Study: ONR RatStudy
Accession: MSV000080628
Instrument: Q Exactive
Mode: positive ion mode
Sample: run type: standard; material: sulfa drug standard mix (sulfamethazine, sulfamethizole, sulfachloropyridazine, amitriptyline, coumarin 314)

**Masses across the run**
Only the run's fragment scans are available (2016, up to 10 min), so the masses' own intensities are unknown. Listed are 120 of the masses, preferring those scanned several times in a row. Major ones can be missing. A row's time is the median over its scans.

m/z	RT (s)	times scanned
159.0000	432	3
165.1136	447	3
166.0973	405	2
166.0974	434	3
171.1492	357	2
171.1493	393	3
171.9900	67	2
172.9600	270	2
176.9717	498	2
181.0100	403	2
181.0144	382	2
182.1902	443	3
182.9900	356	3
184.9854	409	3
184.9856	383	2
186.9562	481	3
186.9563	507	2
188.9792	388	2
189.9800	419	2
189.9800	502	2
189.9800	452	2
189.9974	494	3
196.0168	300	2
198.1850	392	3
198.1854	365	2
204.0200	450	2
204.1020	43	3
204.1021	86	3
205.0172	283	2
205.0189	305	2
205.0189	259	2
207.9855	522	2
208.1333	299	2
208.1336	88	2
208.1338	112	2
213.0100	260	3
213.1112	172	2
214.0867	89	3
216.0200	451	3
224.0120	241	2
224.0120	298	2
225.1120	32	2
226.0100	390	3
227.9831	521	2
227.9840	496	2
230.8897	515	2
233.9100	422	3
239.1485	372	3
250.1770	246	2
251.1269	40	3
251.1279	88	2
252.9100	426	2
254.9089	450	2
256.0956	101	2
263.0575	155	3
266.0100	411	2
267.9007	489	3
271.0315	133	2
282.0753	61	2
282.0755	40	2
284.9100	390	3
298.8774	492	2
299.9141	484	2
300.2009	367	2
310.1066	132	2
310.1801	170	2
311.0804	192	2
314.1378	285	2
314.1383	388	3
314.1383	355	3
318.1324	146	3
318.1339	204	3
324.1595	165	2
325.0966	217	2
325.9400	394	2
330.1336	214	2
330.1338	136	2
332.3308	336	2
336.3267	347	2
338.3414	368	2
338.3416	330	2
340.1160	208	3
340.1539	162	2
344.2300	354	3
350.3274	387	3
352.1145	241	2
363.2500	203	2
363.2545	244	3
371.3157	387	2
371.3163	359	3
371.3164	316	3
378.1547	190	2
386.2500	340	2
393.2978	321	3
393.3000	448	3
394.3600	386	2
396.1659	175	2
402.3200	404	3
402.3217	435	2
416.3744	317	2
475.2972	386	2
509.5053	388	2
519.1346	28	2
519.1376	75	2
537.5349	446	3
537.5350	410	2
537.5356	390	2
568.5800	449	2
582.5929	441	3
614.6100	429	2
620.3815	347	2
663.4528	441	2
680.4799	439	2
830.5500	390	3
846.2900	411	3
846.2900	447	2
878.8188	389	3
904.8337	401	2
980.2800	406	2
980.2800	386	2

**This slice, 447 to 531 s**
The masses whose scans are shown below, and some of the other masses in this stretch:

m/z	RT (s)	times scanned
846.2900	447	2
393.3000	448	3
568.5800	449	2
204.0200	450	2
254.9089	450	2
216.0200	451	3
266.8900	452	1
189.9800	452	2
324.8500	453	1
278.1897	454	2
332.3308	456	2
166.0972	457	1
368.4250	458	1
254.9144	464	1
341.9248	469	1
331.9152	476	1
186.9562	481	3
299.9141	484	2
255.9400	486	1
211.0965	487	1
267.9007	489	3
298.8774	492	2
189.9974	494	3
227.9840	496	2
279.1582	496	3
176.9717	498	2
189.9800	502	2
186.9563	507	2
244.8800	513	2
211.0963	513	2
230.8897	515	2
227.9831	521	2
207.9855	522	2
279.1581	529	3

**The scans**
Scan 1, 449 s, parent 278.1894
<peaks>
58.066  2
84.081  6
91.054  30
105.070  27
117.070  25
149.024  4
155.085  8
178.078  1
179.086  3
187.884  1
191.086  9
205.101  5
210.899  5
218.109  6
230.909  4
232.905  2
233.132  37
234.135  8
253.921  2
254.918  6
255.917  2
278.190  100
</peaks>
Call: Ion formula C20H24N+; adduct and structure open. Estimated probability 1.00. Class: Dibenzocycloheptenes.
Fragment ions: 58.066 C3H8N+; 84.081 C5H10N+; 91.054 C7H7+; 105.070 C8H9+; 117.070 C9H9+; 155.085 C12H11+; 179.086 C14H11+; 191.086 C15H11+; 205.101 C16H13+; 233.132 C18H17+; 278.190 precursor

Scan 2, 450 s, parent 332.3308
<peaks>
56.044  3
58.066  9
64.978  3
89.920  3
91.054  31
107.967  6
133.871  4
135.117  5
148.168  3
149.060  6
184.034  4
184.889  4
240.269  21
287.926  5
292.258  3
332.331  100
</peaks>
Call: Benzyl-dimethyl-tetradecylammonium, CCCCCCCCCCCCCC[N+](C)(C)Cc1ccccc1 or a close isomer (C23H42N, [M]+). Estimated probability 0.92. Class: Benzene and substituted derivatives.
Fragment ions: 58.066 C3H8N+; 91.054 C7H7+; 135.117 C10H15+; 240.269 C16H34N+; 332.331 precursor

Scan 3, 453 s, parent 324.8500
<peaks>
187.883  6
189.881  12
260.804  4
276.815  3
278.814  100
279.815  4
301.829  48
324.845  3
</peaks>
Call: Likely inorganic or metal-containing ion. Estimated probability 0.80.

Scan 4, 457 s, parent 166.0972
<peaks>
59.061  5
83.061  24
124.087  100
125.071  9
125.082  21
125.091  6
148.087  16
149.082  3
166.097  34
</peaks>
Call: Ion C8H12N3O+, likely [M+H]+ of C8H11N3O; structure open. Estimated probability 0.89.
Candidates for C8H11N3O [M+H]+, with the chance of each: N-(2,5-dimethylpyrimidin-4-yl)acetamide, CC(=O)Nc1nc(C)ncc1C (in silico): 0.09; CC(=O)Nc1cnc(C)nc1C (in silico): 0.04; CC(=O)Nc1nc(C)cnc1C (in silico): 0.04; something else: 0.83
Fragment ions: 59.061 C2H7N2+; 83.061 C4H7N2+; 124.087 C6H10N3+; 125.071 C6H9N2O+; 148.087 C8H10N3+; 166.097 precursor

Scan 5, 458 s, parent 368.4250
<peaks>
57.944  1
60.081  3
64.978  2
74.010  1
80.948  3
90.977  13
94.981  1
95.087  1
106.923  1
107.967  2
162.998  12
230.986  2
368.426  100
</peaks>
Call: Small ions: 95.087 C7H11+, 60.081 C3H10N+.

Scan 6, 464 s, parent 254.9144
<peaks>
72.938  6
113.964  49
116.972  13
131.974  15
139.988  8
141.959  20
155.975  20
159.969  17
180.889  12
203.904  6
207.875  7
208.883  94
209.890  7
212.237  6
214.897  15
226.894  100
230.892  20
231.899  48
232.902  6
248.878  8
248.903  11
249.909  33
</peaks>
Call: Likely inorganic or metal-containing ion. Estimated probability 0.80.

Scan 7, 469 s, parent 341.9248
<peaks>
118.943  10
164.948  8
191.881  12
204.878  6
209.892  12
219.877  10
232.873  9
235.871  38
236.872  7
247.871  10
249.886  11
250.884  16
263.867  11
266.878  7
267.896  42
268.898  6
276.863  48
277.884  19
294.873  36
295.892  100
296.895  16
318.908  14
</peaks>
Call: Likely inorganic or metal-containing ion. Estimated probability 0.80.

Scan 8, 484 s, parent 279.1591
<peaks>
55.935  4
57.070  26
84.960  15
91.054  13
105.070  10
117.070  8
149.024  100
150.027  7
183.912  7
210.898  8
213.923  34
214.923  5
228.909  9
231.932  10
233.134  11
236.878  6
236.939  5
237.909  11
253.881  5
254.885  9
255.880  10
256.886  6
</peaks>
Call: Ion C16H23O4+, likely [M+H]+ of C16H22O4; structure open. Estimated probability 0.94. Class: Benzene and substituted derivatives.
Fragment ions: 57.070 C4H9+; 91.054 C7H7+; 105.070 C8H9+; 117.070 C9H9+; 149.024 C8H5O3+

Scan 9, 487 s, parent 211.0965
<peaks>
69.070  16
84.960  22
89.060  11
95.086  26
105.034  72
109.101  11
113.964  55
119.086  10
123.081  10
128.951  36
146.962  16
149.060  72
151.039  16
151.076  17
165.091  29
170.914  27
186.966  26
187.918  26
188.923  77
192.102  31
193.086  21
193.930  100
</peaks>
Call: Tentative composition C11H15O4+. Some main peaks are unassigned, so the spectrum may be mixed.

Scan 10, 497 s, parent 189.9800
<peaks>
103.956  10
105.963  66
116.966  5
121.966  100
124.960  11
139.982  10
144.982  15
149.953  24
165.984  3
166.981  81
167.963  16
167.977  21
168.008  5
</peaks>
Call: Likely inorganic or metal-containing ion. Estimated probability 0.80.

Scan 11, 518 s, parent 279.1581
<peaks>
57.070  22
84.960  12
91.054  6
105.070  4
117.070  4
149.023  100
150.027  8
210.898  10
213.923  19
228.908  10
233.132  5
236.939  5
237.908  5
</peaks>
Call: Ion C16H23O4+, likely [M+H]+ of C16H22O4; structure open. Estimated probability 0.93. Class: Benzene and substituted derivatives.
Fragment ions: 57.070 C4H9+; 91.054 C7H7+; 105.070 C8H9+; 117.070 C9H9+; 149.023 C8H5O3+

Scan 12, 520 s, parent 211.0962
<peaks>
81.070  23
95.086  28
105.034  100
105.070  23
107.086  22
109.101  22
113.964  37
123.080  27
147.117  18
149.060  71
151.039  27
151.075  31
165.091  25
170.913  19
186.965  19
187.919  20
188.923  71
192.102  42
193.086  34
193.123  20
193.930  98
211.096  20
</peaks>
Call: Ion formula C11H15O4+; adduct and structure open. Estimated probability 0.99.
Fragment ions: 81.070 C6H9+; 95.086 C7H11+; 105.034 C7H5O+; 105.070 C8H9+; 107.086 C8H11+; 109.101 C8H13+; 123.080 C8H11O+; 149.060 C9H9O2+; 151.039 C8H7O3+; 151.075 C9H11O2+; 165.091 C10H13O2+; 193.086 C11H13O3+; 211.096 precursor

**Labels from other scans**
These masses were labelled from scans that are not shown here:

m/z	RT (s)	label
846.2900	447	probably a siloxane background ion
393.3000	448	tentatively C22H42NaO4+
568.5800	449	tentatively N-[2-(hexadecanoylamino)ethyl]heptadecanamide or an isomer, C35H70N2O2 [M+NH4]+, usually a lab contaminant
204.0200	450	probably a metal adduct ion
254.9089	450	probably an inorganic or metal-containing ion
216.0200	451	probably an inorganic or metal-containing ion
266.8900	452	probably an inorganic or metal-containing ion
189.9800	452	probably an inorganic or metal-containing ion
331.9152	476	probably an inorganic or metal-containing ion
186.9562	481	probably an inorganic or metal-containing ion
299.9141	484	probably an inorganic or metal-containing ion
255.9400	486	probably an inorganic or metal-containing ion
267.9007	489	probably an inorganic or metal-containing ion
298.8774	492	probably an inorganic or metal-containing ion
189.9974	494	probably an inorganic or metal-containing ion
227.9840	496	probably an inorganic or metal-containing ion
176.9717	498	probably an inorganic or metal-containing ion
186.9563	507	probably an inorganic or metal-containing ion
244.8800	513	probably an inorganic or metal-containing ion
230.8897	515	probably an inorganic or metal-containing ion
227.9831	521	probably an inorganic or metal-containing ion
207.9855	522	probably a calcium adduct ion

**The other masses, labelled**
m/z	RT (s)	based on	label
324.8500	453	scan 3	probably an inorganic or metal-containing ion
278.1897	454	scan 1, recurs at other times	C20H24N+ (perhaps background, or a peak's tail)
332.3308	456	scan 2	Benzyl-dimethyl-tetradecylammonium or an isomer, C23H42N [M]+, usually a lab contaminant
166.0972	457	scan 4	probably C8H11N3O [M+H]+
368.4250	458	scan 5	unassigned
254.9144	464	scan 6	probably an inorganic or metal-containing ion
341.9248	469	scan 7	probably an inorganic or metal-containing ion
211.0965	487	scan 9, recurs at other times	tentatively C11H15O4+ (the spectrum may be mixed) (perhaps background, or a peak's tail)
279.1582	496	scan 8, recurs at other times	probably C16H22O4 [M+H]+ (perhaps background, or a peak's tail)
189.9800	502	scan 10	probably an inorganic or metal-containing ion
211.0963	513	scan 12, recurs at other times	C11H15O4+ (perhaps background, or a peak's tail)
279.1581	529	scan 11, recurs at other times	probably C16H22O4 [M+H]+ (perhaps background, or a peak's tail)